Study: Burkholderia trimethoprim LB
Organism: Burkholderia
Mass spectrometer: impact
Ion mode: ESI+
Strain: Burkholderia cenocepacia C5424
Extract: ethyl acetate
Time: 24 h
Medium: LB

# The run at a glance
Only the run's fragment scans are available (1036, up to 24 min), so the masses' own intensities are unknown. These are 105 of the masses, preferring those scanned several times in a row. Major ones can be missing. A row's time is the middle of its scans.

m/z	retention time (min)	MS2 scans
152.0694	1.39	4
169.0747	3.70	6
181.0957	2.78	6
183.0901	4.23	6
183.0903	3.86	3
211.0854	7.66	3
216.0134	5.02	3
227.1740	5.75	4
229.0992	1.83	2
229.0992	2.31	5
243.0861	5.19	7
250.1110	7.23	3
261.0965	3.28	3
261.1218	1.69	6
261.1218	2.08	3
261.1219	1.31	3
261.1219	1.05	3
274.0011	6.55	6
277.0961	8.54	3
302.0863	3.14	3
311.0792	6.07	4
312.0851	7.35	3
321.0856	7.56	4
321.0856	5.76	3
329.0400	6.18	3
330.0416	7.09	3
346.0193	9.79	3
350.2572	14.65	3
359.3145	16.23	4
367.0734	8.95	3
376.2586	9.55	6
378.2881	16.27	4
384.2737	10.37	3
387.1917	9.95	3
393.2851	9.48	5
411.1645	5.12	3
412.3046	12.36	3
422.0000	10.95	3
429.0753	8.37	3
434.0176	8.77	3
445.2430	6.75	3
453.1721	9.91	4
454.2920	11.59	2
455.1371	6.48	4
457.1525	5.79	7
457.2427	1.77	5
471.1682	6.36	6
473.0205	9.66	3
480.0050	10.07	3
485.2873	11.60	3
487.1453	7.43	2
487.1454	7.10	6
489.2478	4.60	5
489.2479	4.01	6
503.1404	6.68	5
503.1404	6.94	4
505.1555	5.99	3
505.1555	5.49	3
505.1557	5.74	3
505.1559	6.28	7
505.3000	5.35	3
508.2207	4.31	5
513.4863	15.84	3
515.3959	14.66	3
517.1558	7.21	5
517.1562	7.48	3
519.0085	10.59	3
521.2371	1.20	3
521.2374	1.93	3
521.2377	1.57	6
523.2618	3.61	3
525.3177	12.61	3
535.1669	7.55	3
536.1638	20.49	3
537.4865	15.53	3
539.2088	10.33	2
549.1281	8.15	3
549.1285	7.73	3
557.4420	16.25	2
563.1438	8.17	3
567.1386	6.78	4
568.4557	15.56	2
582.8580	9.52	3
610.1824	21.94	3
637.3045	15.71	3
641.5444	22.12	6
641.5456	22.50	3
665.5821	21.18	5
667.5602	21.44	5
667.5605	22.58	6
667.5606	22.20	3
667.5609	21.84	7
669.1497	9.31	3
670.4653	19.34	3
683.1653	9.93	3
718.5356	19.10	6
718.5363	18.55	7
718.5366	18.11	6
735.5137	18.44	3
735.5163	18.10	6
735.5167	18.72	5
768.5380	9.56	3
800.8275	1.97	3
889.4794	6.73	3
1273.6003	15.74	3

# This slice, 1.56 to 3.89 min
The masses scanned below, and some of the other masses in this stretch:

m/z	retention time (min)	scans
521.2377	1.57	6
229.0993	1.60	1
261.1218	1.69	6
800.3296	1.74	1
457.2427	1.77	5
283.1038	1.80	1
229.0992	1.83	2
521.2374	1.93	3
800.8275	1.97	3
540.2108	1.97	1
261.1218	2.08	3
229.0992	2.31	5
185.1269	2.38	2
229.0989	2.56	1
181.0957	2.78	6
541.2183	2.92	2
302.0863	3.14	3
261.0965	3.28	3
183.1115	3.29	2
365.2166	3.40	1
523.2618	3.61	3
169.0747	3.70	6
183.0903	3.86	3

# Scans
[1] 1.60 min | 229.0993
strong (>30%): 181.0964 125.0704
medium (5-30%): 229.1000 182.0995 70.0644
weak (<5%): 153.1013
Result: [M+H]+ of C10H16N2O2S; a weak lead is cyclo(methionylpropyl), CSCCC1NC(=O)C2CCCN2C1=O or something close to it. Estimated probability 0.60.
Peak assignments:
m/z 70.0644 C4H8N+
m/z 125.0704 C6H9N2O+
m/z 181.0964 C9H13N2O2+
m/z 229.1000 precursor

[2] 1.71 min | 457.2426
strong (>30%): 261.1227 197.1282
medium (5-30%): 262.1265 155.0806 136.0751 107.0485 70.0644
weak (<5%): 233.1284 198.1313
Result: [M+H]+ of C24H32N4O5; a weak lead is Mabetailiamide, CC(C)C1NC(=O)C2CCCN2C(=O)C(Cc2ccc(O)cc2)NC(=O)C2CCCN2C1=O or something close to it. Estimated probability 0.60. Class: Carboxylic acids and derivatives.
Peak assignments:
m/z 70.0644 C4H8N+
m/z 107.0485 C7H7O+
m/z 136.0751 C8H10NO+
m/z 155.0806 C7H11N2O2+
m/z 197.1282 C10H17N2O2+
m/z 261.1227 C14H17N2O3+

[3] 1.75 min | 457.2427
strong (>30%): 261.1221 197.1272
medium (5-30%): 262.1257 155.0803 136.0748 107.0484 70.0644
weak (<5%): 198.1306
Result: [M+H]+ of C24H32N4O5; a weak lead is Mabetailiamide, CC(C)C1NC(=O)C2CCCN2C(=O)C(Cc2ccc(O)cc2)NC(=O)C2CCCN2C1=O or something close to it. Estimated probability 0.60. Class: Carboxylic acids and derivatives.
Peak assignments:
m/z 70.0644 C4H8N+
m/z 107.0484 C7H7O+
m/z 136.0748 C8H10NO+
m/z 155.0803 C7H11N2O2+
m/z 197.1272 C10H17N2O2+
m/z 261.1221 C14H17N2O3+

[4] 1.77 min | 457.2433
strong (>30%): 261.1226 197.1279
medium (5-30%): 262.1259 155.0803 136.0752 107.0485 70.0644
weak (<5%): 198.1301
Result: [M+H]+ of C24H32N4O5; a weak lead is Mabetailiamide, CC(C)C1NC(=O)C2CCCN2C(=O)C(Cc2ccc(O)cc2)NC(=O)C2CCCN2C1=O or something close to it. Estimated probability 0.60. Class: Carboxylic acids and derivatives.
Peak assignments:
m/z 70.0644 C4H8N+
m/z 107.0485 C7H7O+
m/z 136.0752 C8H10NO+
m/z 155.0803 C7H11N2O2+
m/z 197.1279 C10H17N2O2+
m/z 261.1226 C14H17N2O3+

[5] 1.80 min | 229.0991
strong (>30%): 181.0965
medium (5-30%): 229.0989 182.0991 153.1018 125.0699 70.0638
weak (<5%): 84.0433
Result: [M+H]+ of C10H16N2O2S; a weak lead is cyclo(methionylpropyl), CSCCC1NC(=O)C2CCCN2C1=O or something close to it. Estimated probability 0.60.
Peak assignments:
m/z 70.0638 C4H8N+
m/z 125.0699 C6H9N2O+
m/z 153.1018 C8H13N2O+
m/z 181.0965 C9H13N2O2+
m/z 229.0989 precursor

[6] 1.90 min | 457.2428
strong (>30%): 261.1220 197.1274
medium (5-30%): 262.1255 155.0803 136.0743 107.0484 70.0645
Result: [M+H]+ of C24H32N4O5; a weak lead is Mabetailiamide, CC(C)C1NC(=O)C2CCCN2C(=O)C(Cc2ccc(O)cc2)NC(=O)C2CCCN2C1=O or something close to it. Estimated probability 0.60. Class: Carboxylic acids and derivatives.
Peak assignments:
m/z 70.0645 C4H8N+
m/z 107.0484 C7H7O+
m/z 136.0743 C8H10NO+
m/z 155.0803 C7H11N2O2+
m/z 197.1274 C10H17N2O2+
m/z 261.1220 C14H17N2O3+

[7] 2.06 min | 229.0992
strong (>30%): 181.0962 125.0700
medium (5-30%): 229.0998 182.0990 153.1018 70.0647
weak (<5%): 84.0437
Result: [M+H]+ of C10H16N2O2S; a weak lead is cyclo(methionylpropyl), CSCCC1NC(=O)C2CCCN2C1=O or something close to it. Estimated probability 0.60.
Peak assignments:
m/z 70.0647 C4H8N+
m/z 125.0700 C6H9N2O+
m/z 153.1018 C8H13N2O+
m/z 181.0962 C9H13N2O2+
m/z 229.0998 precursor

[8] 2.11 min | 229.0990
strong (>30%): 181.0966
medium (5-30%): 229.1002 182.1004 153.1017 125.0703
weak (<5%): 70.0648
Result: [M+H]+ of C10H16N2O2S; a weak lead is cyclo(methionylpropyl), CSCCC1NC(=O)C2CCCN2C1=O or something close to it. Estimated probability 0.60.
Peak assignments:
m/z 70.0648 C4H8N+
m/z 125.0703 C6H9N2O+
m/z 153.1017 C8H13N2O+
m/z 181.0966 C9H13N2O2+
m/z 229.1002 precursor

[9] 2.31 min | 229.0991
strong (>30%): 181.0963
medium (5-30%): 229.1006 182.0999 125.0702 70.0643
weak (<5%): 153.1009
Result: [M+H]+ of C10H16N2O2S; a weak lead is cyclo(methionylpropyl), CSCCC1NC(=O)C2CCCN2C1=O or something close to it. Estimated probability 0.60.
Peak assignments:
m/z 70.0643 C4H8N+
m/z 125.0702 C6H9N2O+
m/z 153.1009 C8H13N2O+
m/z 181.0963 C9H13N2O2+
m/z 229.1006 precursor

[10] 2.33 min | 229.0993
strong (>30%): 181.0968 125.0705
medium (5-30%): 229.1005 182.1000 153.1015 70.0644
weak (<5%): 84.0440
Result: [M+H]+ of C10H16N2O2S; a weak lead is cyclo(methionylpropyl), CSCCC1NC(=O)C2CCCN2C1=O or something close to it. Estimated probability 0.60.
Peak assignments:
m/z 70.0644 C4H8N+
m/z 84.0440 C4H6NO+
m/z 125.0705 C6H9N2O+
m/z 153.1015 C8H13N2O+
m/z 181.0968 C9H13N2O2+
m/z 229.1005 precursor

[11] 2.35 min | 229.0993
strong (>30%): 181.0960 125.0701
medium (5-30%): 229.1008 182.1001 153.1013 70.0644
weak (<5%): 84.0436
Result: [M+H]+ of C10H16N2O2S; a weak lead is cyclo(methionylpropyl), CSCCC1NC(=O)C2CCCN2C1=O or something close to it. Estimated probability 0.60.
Peak assignments:
m/z 70.0644 C4H8N+
m/z 84.0436 C4H6NO+
m/z 125.0701 C6H9N2O+
m/z 153.1013 C8H13N2O+
m/z 181.0960 C9H13N2O2+
m/z 229.1008 precursor

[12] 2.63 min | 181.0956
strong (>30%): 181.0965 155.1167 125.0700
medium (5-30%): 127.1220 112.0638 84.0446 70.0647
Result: The ion is C9H13N2O2+. May be an in-source fragment. Estimated probability 0.99.
Peak assignments:
m/z 70.0647 C4H8N+
m/z 84.0446 C4H6NO+
m/z 125.0700 C6H9N2O+
m/z 181.0965 precursor

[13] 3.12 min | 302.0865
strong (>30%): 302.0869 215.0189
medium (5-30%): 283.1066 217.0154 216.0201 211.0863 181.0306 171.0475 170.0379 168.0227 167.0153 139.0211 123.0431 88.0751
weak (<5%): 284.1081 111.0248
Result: Ion C13H20NO3S2+, likely [M+H]+ of C13H19NO3S2; structure open. Estimated probability 0.72.
Peak assignments:
m/z 88.0751 C4H10NO+
m/z 111.0248 C6H7S+
m/z 123.0431 C7H7O2+
m/z 139.0211 C7H7OS+
m/z 167.0153 C8H7O2S+
m/z 171.0475 C8H11O2S+
m/z 181.0306 C9H9O2S+
m/z 215.0189 C9H11O2S2+
m/z 302.0869 precursor

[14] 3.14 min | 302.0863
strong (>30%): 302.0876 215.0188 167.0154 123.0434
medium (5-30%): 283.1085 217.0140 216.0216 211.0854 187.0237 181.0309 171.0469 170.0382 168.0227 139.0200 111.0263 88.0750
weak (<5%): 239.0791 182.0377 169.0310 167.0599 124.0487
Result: Tentative composition C13H20NO3S2+. Estimated probability 0.60.
Peak assignments:
m/z 88.0750 C4H10NO+
m/z 111.0263 C6H7S+
m/z 123.0434 C7H7O2+
m/z 139.0200 C7H7OS+
m/z 167.0154 C8H7O2S+
m/z 171.0469 C8H11O2S+
m/z 181.0309 C9H9O2S+
m/z 187.0237 C8H11OS2+
m/z 215.0188 C9H11O2S2+
m/z 217.0140 C12H9S2+
m/z 302.0876 precursor

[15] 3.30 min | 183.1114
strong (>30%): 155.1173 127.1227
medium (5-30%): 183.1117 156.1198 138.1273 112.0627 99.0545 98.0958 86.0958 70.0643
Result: Ion C9H15N2O2+, likely [M+H]+ of C9H14N2O2; structure open. Estimated probability 0.78.
Chance of each structure for C9H14N2O2 [M+H]+:
Cyclo(dehydroala-Leu), C=C1NC(=O)C(CC(C)C)NC1=O 0.25
Brevibactin B, CC=C1NC(=O)C(C(C)C)NC1=O 0.04
something else 0.71
Peak assignments:
m/z 70.0643 C4H8N+
m/z 86.0958 C5H12N+
m/z 98.0958 C6H12N+
m/z 99.0545 C4H7N2O+
m/z 127.1227 C7H15N2+
m/z 155.1173 C8H15N2O+
m/z 183.1117 precursor

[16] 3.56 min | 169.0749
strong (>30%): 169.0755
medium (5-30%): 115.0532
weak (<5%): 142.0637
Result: Tentatively Norharman, c1ccc2c(c1)[nH]c1cnccc12 (C11H8N2, [M+H]+). Estimated probability 0.54. Class: Indoles and derivatives.
Chance of each structure for C11H8N2 [M+H]+:
Norharman, c1ccc2c(c1)[nH]c1cnccc12 0.54
5-Carboline, c1ccc2c(c1)[nH]c1ccncc12 0.04
something else 0.42
Peak assignments:
m/z 115.0532 C9H7+
m/z 142.0637 C10H8N+
m/z 169.0755 precursor

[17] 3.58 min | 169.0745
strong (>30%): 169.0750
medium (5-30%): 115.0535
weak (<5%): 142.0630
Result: Tentatively Norharman, c1ccc2c(c1)[nH]c1cnccc12 (C11H8N2, [M+H]+). Estimated probability 0.54. Class: Indoles and derivatives.
Chance of each structure for C11H8N2 [M+H]+:
Norharman, c1ccc2c(c1)[nH]c1cnccc12 0.54
5-Carboline, c1ccc2c(c1)[nH]c1ccncc12 0.04
something else 0.42
Peak assignments:
m/z 115.0535 C9H7+
m/z 169.0750 precursor

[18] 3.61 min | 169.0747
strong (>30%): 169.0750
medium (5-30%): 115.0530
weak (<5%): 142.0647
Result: Tentatively Norharman, c1ccc2c(c1)[nH]c1cnccc12 (C11H8N2, [M+H]+). Estimated probability 0.54. Class: Indoles and derivatives.
Chance of each structure for C11H8N2 [M+H]+:
Norharman, c1ccc2c(c1)[nH]c1cnccc12 0.54
5-Carboline, c1ccc2c(c1)[nH]c1ccncc12 0.04
something else 0.42
Peak assignments:
m/z 115.0530 C9H7+
m/z 142.0647 C10H8N+
m/z 169.0750 precursor

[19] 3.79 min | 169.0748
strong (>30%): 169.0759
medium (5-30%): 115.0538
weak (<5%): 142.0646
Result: Tentatively Norharman, c1ccc2c(c1)[nH]c1cnccc12 (C11H8N2, [M+H]+). Estimated probability 0.54. Class: Indoles and derivatives.
Chance of each structure for C11H8N2 [M+H]+:
Norharman, c1ccc2c(c1)[nH]c1cnccc12 0.54
5-Carboline, c1ccc2c(c1)[nH]c1ccncc12 0.04
something else 0.42
Peak assignments:
m/z 115.0538 C9H7+
m/z 142.0646 C10H8N+
m/z 169.0759 precursor

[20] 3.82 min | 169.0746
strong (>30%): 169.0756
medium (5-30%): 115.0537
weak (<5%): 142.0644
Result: Tentatively Norharman, c1ccc2c(c1)[nH]c1cnccc12 (C11H8N2, [M+H]+). Estimated probability 0.54. Class: Indoles and derivatives.
Chance of each structure for C11H8N2 [M+H]+:
Norharman, c1ccc2c(c1)[nH]c1cnccc12 0.54
5-Carboline, c1ccc2c(c1)[nH]c1ccncc12 0.04
something else 0.42
Peak assignments:
m/z 115.0537 C9H7+
m/z 142.0644 C10H8N+
m/z 169.0756 precursor

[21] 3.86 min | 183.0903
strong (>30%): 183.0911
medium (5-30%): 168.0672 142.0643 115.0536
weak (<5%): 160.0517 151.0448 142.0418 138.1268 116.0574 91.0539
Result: Likely Harman, Cc1nccc2c1[nH]c1ccccc12 (C12H10N2, [M+H]+). Estimated probability 0.89. Class: Harmala alkaloids.
Chance of each structure for C12H10N2 [M+H]+:
Harman, Cc1nccc2c1[nH]c1ccccc12 0.89
something else 0.11
Peak assignments:
m/z 91.0539 C7H7+
m/z 115.0536 C9H7+
m/z 142.0643 C10H8N+
m/z 183.0911 precursor

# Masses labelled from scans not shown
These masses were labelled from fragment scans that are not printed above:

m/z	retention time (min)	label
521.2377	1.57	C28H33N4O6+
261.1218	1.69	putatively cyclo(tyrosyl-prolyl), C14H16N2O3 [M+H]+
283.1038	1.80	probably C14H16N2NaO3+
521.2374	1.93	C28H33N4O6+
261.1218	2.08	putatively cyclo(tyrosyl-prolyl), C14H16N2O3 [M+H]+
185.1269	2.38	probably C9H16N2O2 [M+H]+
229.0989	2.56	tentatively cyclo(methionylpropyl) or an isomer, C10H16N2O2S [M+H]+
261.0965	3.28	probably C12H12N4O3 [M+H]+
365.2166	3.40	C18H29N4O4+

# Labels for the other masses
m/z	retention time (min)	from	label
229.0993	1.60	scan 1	tentatively cyclo(methionylpropyl) or an isomer, C10H16N2O2S [M+H]+
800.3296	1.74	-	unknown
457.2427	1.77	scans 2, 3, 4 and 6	tentatively Mabetailiamide or an isomer, C24H32N4O5 [M+H]+
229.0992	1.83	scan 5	tentatively cyclo(methionylpropyl) or an isomer, C10H16N2O2S [M+H]+
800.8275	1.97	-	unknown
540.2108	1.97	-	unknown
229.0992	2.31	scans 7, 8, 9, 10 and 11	tentatively cyclo(methionylpropyl) or an isomer, C10H16N2O2S [M+H]+
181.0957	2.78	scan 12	C9H13N2O2+
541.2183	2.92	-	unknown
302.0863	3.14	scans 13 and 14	probably C13H19NO3S2 [M+H]+
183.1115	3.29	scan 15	probably C9H14N2O2 [M+H]+
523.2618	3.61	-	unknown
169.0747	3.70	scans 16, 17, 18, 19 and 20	tentatively Norharman, C11H8N2 [M+H]+
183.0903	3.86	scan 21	likely Harman, C12H10N2 [M+H]+